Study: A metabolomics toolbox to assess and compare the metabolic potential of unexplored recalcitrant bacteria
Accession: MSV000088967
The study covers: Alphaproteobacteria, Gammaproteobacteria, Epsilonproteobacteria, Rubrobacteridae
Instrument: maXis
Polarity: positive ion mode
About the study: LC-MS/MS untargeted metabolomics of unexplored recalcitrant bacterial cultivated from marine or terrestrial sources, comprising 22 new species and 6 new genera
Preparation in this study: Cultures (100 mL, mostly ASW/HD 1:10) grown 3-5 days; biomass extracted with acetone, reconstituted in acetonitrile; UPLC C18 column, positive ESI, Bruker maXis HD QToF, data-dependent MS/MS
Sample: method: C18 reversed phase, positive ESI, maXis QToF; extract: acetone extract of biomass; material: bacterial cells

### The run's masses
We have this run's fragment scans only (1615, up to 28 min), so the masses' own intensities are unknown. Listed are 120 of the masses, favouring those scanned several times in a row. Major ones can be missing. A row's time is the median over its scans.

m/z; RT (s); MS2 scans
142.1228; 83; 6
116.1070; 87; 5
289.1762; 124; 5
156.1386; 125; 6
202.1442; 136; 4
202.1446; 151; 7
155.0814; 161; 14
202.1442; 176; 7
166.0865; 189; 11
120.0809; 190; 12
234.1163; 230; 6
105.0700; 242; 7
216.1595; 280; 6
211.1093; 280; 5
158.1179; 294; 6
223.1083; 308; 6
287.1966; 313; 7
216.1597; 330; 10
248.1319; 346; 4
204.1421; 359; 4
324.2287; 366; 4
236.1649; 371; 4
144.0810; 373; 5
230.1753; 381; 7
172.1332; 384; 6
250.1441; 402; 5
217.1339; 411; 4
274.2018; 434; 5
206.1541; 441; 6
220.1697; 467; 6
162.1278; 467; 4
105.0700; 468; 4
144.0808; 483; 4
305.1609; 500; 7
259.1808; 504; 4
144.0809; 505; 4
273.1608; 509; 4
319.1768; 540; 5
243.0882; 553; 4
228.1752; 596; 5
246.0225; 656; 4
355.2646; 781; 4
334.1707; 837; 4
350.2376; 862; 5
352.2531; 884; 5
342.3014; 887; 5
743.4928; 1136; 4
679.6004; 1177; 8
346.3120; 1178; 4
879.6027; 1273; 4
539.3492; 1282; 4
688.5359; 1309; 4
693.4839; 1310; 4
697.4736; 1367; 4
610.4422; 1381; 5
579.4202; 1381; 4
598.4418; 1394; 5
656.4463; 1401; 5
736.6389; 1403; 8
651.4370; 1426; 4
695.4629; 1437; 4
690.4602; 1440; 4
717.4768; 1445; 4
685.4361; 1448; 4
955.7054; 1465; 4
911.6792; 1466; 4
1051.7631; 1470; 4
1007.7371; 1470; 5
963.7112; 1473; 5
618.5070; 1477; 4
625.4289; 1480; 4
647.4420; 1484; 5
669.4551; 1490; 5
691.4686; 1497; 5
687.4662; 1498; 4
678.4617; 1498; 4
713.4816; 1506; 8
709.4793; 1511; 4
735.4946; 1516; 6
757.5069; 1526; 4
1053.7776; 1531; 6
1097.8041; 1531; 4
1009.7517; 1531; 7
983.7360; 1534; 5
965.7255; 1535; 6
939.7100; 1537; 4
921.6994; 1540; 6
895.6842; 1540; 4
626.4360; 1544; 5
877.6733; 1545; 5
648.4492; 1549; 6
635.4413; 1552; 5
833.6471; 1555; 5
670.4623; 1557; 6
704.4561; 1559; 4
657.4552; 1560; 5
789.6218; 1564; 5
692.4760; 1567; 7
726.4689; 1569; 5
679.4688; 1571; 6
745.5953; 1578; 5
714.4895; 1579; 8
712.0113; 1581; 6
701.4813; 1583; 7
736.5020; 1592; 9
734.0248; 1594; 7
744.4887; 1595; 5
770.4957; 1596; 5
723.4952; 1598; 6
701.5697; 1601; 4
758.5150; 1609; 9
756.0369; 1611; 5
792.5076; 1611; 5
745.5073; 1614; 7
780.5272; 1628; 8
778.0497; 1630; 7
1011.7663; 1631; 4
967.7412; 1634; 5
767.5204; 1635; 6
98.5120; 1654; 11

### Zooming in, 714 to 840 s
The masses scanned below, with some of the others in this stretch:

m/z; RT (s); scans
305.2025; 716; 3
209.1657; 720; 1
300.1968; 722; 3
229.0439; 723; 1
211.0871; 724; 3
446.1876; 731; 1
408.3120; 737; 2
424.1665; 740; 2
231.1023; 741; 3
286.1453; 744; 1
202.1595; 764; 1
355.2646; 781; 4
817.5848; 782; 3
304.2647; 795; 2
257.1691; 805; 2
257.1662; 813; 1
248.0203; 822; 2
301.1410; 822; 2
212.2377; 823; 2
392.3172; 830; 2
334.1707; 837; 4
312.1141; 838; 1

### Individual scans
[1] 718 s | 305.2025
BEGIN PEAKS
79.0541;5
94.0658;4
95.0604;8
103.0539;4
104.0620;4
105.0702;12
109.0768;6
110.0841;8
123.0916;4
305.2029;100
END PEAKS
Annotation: Composition C21H25N2+; not identified further. Estimated probability 0.99.
Peak assignments:
- 305.2029 = C21H25N2+ (precursor)
- 123.0916 = C7H11N2+
- 109.0768 = C6H9N2+
- 105.0702 = C8H9+
- 103.0539 = C8H7+
- 95.0604 = C5H7N2+
- 94.0658 = C6H8N+
- 79.0541 = C6H7+

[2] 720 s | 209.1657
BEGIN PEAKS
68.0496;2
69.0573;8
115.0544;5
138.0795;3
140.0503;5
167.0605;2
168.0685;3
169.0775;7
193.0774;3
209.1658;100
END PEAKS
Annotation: Small ions: 68.0496 C4H6N+.

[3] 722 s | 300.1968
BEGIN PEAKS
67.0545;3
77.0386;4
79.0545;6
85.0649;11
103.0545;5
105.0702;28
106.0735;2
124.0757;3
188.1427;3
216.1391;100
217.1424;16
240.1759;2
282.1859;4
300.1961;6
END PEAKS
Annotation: Tentative composition C19H26NO2+. Estimated probability 0.60.
Peak assignments:
- 300.1961 = C19H26NO2+ (precursor)
- 282.1859 = C19H24NO+ (loss of H2O)
- 216.1391 = C14H18NO+ (loss of C5H8O)
- 105.0702 = C8H9+
- 103.0545 = C8H7+
- 85.0649 = C5H9O+
- 79.0545 = C6H7+

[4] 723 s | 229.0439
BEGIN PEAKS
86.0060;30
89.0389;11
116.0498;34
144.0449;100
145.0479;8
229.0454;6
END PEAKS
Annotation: Ion C12H9N2OS+, likely [M+H]+ of C12H8N2OS; structure open. Estimated probability 0.99. Class: Indoles and derivatives.
Peak assignments:
- 229.0454 = C12H9N2OS+ (precursor)
- 144.0449 = C9H6NO+ (loss of C3H3NS)
- 116.0498 = C8H6N+
- 89.0389 = C7H5+
- 86.0060 = C3H4NS+

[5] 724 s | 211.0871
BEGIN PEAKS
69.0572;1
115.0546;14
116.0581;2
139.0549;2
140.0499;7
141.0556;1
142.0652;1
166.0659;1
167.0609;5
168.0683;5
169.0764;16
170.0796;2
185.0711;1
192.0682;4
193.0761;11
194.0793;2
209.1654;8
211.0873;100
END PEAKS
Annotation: Tentatively 1-acetyl beta carboline, CC(=O)c1nccc2c1[nH]c1ccccc12 or a related isomer (C13H10N2O, [M+H]+). Estimated probability 0.58.
Peak assignments:
- 211.0873 = C13H11N2O+ (precursor)
- 193.0761 = C13H9N2+ (loss of H2O)
- 185.0711 = C11H9N2O+ (loss of C2H2)
- 169.0764 = C11H9N2+ (loss of C2H2O)
- 167.0609 = C11H7N2+ (loss of C2H4O)
- 166.0659 = C12H8N+ (loss of CH3NO)
- 142.0652 = C10H8N+ (loss of C3H3NO)
- 140.0499 = C10H6N+ (loss of C3H5NO)
- 139.0549 = C11H7+ (loss of C2H4N2O)
- 115.0546 = C9H7+ (loss of C4H4N2O)
Structure candidates for C13H10N2O [M+H]+, most likely first:
- 1-acetyl beta carboline, CC(=O)c1nccc2c1[nH]c1ccccc12, p=0.48
- 1-(1H-perimidin-2-yl)ethanone, CC(=O)C1=Nc2cccc3cccc(c23)N1, p=0.06
- 1-(9H-pyrido[3,4-b]indol-4-yl)ethanone, CC(=O)c1cncc2[nH]c3ccccc3c12, p=0.03
- something else, p=0.43

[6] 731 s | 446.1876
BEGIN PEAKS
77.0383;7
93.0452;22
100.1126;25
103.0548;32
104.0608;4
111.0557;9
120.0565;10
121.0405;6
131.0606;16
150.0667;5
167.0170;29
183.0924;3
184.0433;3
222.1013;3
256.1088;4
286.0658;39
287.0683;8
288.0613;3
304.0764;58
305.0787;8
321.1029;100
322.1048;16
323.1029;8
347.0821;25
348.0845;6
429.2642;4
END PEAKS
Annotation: Ion C21H28N5O4S+, likely [M+H]+ of C21H27N5O4S; structure open. Estimated probability 0.99. Class: Benzene and substituted derivatives.
Peak assignments:
- 347.0821 = C15H15N4O4S+ (loss of C6H13N)
- 323.1029 = C18H15N2O4+
- 321.1029 = C14H17N4O3S+
- 304.0764 = C14H14N3O3S+
- 286.0658 = C14H12N3O2S+
- 167.0170 = C8H7O2S+
- 150.0667 = C7H8N3O+
- 131.0606 = C8H7N2+
- 121.0405 = C6H5N2O+
- 120.0565 = C6H6N3+
- 111.0557 = C5H7N2O+
- 103.0548 = C8H7+
- 100.1126 = C6H14N+
- 93.0452 = C5H5N2+
- 77.0383 = C6H5+

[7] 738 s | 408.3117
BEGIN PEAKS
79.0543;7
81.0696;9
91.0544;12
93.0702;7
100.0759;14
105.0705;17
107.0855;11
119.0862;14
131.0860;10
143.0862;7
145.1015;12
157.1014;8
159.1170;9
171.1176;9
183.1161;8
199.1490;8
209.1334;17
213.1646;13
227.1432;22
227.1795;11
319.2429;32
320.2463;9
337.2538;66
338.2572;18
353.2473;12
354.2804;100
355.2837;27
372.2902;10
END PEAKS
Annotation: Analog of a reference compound (CC(C)CNC(=O)CCC(C)C1CCC2C3C(O)CC4CC(O)CCC4(C)C3CC(O)C12C); mass difference -56.0626, -C4H8. (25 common, 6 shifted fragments) That gives C24H41NO4 ([M+H]+). The formula is firmer than the structure.
Peak assignments:
- 372.2902 = C24H38NO2+ (loss of 2 H2O)
- 354.2804 = C24H36NO+ (loss of 3 H2O)
- 337.2538 = C24H33O+
- 319.2429 = C24H31+
- 213.1646 = C16H21+
- 209.1334 = C16H17+
- 199.1490 = C15H19+
- 183.1161 = C14H15+
- 171.1176 = C13H15+
- 159.1170 = C12H15+
- 157.1014 = C12H13+
- 145.1015 = C11H13+
- 143.0862 = C11H11+
- 131.0860 = C10H11+
- 119.0862 = C9H11+
- 107.0855 = C8H11+
- 105.0705 = C8H9+
- 100.0759 = C5H10NO+
- 93.0702 = C7H9+
- 91.0544 = C7H7+
- 81.0696 = C6H9+
- 79.0543 = C6H7+

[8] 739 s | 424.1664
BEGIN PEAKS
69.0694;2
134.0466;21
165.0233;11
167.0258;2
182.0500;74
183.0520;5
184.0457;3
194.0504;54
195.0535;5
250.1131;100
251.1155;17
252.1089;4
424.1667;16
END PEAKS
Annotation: Ion C18H26N5O5S+, likely [M+H]+ of C18H25N5O5S; structure open. Estimated probability 0.99. Class: Purine nucleosides.
Peak assignments:
- 424.1667 = C18H26N5O5S+ (precursor)
- 194.0504 = C7H8N5S+
- 182.0500 = C6H8N5S+
- 165.0233 = C6H5N4S+
- 134.0466 = C5H4N5+
Structure candidates for C18H25N5O5S [M+H]+, most likely first:
- CSc1nc(NCC=C(C)C)c2ncn(C3OC(COC(C)=O)C(O)C3O)c2n1 (in silico), p=0.11
- something else, p=0.89

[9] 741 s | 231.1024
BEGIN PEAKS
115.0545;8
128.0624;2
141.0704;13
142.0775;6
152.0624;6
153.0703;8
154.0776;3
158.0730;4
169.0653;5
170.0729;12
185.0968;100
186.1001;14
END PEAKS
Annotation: Ion C14H15O3+, likely [M+H]+ of C14H14O3; structure open. Estimated probability 1.00. Class: Naphthalenes.
Peak assignments:
- 185.0968 = C13H13O+ (loss of CH2O2)
- 169.0653 = C12H9O+ (loss of C2H6O2)
- 153.0703 = C12H9+ (loss of C2H6O3)
- 141.0704 = C11H9+ (loss of C3H6O3)
- 115.0545 = C9H7+

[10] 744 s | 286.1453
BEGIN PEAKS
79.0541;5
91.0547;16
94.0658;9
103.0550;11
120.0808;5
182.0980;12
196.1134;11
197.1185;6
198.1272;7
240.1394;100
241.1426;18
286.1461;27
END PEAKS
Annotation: Ion C17H20NO3+, likely [M+H]+ of C17H19NO3; structure open. Estimated probability 1.00. Class: Phenylpropanoic acids.
Peak assignments:
- 286.1461 = C17H20NO3+ (precursor)
- 240.1394 = C16H18NO+ (loss of CH2O2)
- 198.1272 = C14H16N+ (loss of C3H4O3)
- 197.1185 = C11H17O3+ (loss of C6H3N)
- 196.1134 = C14H14N+ (loss of C3H6O3)
- 182.0980 = C13H12N+
- 120.0808 = C8H10N+
- 103.0550 = C8H7+
- 94.0658 = C6H8N+
- 91.0547 = C7H7+
- 79.0541 = C6H7+

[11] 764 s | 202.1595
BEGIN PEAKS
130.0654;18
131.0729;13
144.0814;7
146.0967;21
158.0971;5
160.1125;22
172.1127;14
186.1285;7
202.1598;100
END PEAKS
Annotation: Composition C14H20N+; not identified further. Estimated probability 0.99.
Peak assignments:
- 202.1598 = C14H20N+ (precursor)
- 186.1285 = C13H16N+ (loss of CH4)
- 172.1127 = C12H14N+ (loss of C2H6)
- 160.1125 = C11H14N+ (loss of C3H6)
- 158.0971 = C11H12N+ (loss of C3H8)
- 146.0967 = C10H12N+ (loss of C4H8)
- 144.0814 = C10H10N+ (loss of C4H10)
- 130.0654 = C9H8N+ (loss of C5H12)

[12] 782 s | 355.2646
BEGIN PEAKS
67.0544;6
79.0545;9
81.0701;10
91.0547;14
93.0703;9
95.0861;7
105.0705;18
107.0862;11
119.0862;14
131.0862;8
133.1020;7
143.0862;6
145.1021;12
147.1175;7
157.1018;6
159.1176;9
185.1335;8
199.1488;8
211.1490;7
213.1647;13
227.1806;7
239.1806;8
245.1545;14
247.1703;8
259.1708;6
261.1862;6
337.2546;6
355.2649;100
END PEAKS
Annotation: Composition C24H35O2+; not identified further. Estimated probability 1.00. Class: Steroids and steroid derivatives. Possibly formed in the source.
Peak assignments:
- 355.2649 = C24H35O2+ (precursor)
- 337.2546 = C24H33O+ (loss of H2O)
- 261.1862 = C17H25O2+ (loss of C7H10)
- 259.1708 = C17H23O2+ (loss of C7H12)
- 247.1703 = C16H23O2+
- 245.1545 = C16H21O2+
- 239.1806 = C18H23+
- 227.1806 = C17H23+
- 213.1647 = C16H21+
- 211.1490 = C16H19+
- 199.1488 = C15H19+
- 185.1335 = C14H17+
- 159.1176 = C12H15+
- 157.1018 = C12H13+
- 147.1175 = C11H15+
- 145.1021 = C11H13+
- 143.0862 = C11H11+
- 133.1020 = C10H13+
- 131.0862 = C10H11+
- 119.0862 = C9H11+
- 107.0862 = C8H11+
- 105.0705 = C8H9+
- 95.0861 = C7H11+
- 93.0703 = C7H9+
- 91.0547 = C7H7+
- 81.0701 = C6H9+
- 79.0545 = C6H7+
- 67.0544 = C5H7+

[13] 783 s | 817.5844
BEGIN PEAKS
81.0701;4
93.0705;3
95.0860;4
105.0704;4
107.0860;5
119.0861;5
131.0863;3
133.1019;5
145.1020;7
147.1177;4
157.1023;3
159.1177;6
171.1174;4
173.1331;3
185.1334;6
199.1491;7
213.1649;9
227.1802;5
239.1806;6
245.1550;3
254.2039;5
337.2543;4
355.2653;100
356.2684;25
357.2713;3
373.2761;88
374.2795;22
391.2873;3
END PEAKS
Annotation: Composition C48H81O10+; not identified further. Estimated probability 1.00. Class: Steroids and steroid derivatives.
Peak assignments:
- 373.2761 = C24H37O3+
- 355.2653 = C24H35O2+
- 337.2543 = C24H33O+
- 239.1806 = C18H23+
- 227.1802 = C17H23+
- 213.1649 = C16H21+
- 199.1491 = C15H19+
- 185.1334 = C14H17+
- 159.1177 = C12H15+
- 147.1177 = C11H15+
- 145.1020 = C11H13+
- 133.1019 = C10H13+
- 119.0861 = C9H11+
- 107.0860 = C8H11+
- 105.0704 = C8H9+
- 95.0860 = C7H11+

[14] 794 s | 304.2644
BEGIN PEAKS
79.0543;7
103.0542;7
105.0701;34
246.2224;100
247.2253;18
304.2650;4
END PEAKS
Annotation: Ion C20H34NO+, likely [M+H]+ of C20H33NO; structure open. Estimated probability 0.96. Class: Benzene and substituted derivatives.
Peak assignments:
- 304.2650 = C20H34NO+ (precursor)
- 246.2224 = C17H28N+ (loss of C3H6O)
- 105.0701 = C8H9+
- 103.0542 = C8H7+
- 79.0543 = C6H7+

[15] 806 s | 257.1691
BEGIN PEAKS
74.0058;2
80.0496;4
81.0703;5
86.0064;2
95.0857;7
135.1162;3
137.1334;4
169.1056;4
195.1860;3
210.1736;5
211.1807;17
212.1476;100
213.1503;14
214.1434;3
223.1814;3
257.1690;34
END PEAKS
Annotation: Tentative formulas, best first: C13H25N2OS+, score 0.83. Top candidate: [M+H]+ of C13H24N2OS. Under C13H25N2OS+: fragment formulas: 212.1476 C12H22NS+, 211.1807 C12H23N2O+, 137.1334 C10H17+, 95.0857 C7H11+, 81.0703 C6H9+, 80.0496 C5H6N+. Neutral losses: CH3NO to 212.1476.

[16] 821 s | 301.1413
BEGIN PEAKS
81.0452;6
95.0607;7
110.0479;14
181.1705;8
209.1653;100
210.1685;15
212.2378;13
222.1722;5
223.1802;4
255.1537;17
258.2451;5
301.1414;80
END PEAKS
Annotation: Tentative formulas, best first: C14H25N2OS2+, score 0.08. Small ions: 95.0607 C5H7N2+, 81.0452 C4H5N2+.

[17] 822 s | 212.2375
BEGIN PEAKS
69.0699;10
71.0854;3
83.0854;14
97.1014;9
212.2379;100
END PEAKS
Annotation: Composition C14H30N+; not identified further. Estimated probability 1.00.
Peak assignments:
- 212.2379 = C14H30N+ (precursor)
- 97.1014 = C7H13+
- 83.0854 = C6H11+
- 71.0854 = C5H11+
- 69.0699 = C5H9+

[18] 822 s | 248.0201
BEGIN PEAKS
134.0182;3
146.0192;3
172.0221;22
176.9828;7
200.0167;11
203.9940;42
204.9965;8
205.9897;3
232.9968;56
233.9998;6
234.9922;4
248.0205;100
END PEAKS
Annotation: Ion C12H10NOS2+, likely [M+H]+ of C12H9NOS2; structure open. Estimated probability 0.87.
Peak assignments:
- 248.0205 = C12H10NOS2+ (precursor)
- 203.9940 = C10H6NS2+ (loss of C2H4O)
- 200.0167 = C11H6NOS+ (loss of CH4S)
- 176.9828 = C9H5S2+ (loss of C3H5NO)
- 172.0221 = C10H6NS+ (loss of C2H4OS)

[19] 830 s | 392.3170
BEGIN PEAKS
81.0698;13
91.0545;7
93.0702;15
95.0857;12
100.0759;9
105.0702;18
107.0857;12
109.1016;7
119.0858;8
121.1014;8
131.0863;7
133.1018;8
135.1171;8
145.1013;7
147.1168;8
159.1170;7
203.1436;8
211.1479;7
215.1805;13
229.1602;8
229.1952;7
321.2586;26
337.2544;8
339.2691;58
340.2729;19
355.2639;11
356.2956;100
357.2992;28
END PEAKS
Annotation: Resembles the [M+H]+ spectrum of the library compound (CC(CCC(=O)O)C1CCC2C3CCC4C(O)C(O)CCC4(C)C3CCC12C, m/z 393.2999); the precursor differs by +HN -O. 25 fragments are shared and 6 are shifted. Formula C24H41NO3, [M+H]+. Treat the relationship as a lead only.
Peak assignments:
- 356.2956 = C24H38NO+ (loss of 2 H2O)
- 339.2691 = C24H35O+ (loss of 2 H2O + NH3)
- 321.2586 = C24H33+
- 229.1952 = C17H25+
- 215.1805 = C16H23+
- 211.1479 = C16H19+
- 203.1436 = C14H19O+
- 159.1170 = C12H15+
- 147.1168 = C11H15+
- 135.1171 = C10H15+
- 133.1018 = C10H13+
- 121.1014 = C9H13+
- 109.1016 = C8H13+
- 107.0857 = C8H11+
- 105.0702 = C8H9+
- 95.0857 = C7H11+

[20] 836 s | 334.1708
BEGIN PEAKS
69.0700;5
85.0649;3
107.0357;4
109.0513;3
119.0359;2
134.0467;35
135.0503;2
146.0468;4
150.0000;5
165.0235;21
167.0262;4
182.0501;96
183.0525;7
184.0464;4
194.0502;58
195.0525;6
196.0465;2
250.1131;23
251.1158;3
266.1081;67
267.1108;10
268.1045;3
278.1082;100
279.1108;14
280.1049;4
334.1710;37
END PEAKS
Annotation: Ion C16H24N5OS+, likely [M+H]+ of C16H23N5OS; structure open. Estimated probability 0.90.
Peak assignments:
- 334.1710 = C16H24N5OS+ (precursor)
- 278.1082 = C12H16N5OS+ (loss of C4H8)
- 266.1081 = C11H16N5OS+ (loss of C5H8)
- 250.1131 = C11H16N5S+ (loss of C5H8O)
- 194.0502 = C7H8N5S+
- 182.0501 = C6H8N5S+
- 165.0235 = C6H5N4S+
- 150.0000 = C7H4NOS+
- 134.0467 = C5H4N5+
- 107.0357 = C4H3N4+
- 69.0700 = C5H9+
Structure candidates for C16H23N5OS [M+H]+, most likely first:
- CSc1nc(NCC=C(C)C)c2ncn(C3CCCCO3)c2n1 (in silico), p=0.08
- CSc1nc(NCC=C(C)C)c2cnn(C3CCOCC3)c2n1 (in silico), p=0.05
- something else, p=0.87

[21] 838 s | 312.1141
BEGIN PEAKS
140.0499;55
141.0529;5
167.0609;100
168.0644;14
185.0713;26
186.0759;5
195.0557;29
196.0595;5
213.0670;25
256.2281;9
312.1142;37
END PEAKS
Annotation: Ion C20H14N3O+, likely [M+H]+ of C20H13N3O; structure open. Estimated probability 0.97.
Peak assignments:
- 312.1142 = C20H14N3O+ (precursor)
- 195.0557 = C12H7N2O+
- 185.0713 = C11H9N2O+
- 167.0609 = C11H7N2+
- 140.0499 = C10H6N+
Structure candidates for C20H13N3O [M+H]+, most likely first:
- (1H-Indol-3-yl)(9H-pyrido[3,4-b]indol-1-yl)methanone, O=C(c1c[nH]c2ccccc12)c1nccc2c1[nH]c1ccccc12, p=0.50
- Marinoquinoline F, O=C(c1c[nH]c2ccccc12)c1nc2ccccc2c2cc[nH]c12, p=0.12
- something else, p=0.38

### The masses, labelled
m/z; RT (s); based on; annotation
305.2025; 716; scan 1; C21H25N2+
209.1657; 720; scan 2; not assigned
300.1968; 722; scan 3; tentatively C19H26NO2+
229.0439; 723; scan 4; probably C12H8N2OS [M+H]+
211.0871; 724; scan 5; tentatively 1-acetyl beta carboline or an isomer, C13H10N2O [M+H]+
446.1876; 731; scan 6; probably C21H27N5O4S [M+H]+
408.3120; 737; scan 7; probably C24H41NO4 [M+H]+
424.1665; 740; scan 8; probably C18H25N5O5S [M+H]+
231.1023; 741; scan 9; probably C14H14O3 [M+H]+
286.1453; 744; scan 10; probably C17H19NO3 [M+H]+
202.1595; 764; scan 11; C14H20N+
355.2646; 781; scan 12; C24H35O2+
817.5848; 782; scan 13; C48H81O10+
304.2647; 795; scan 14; probably C20H33NO [M+H]+
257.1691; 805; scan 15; not assigned
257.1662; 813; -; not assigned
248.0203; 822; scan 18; probably C12H9NOS2 [M+H]+
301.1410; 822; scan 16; not assigned
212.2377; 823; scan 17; C14H30N+
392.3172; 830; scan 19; probably C24H41NO3 [M+H]+
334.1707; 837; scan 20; probably C16H23N5OS [M+H]+
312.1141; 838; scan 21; probably C20H13N3O [M+H]+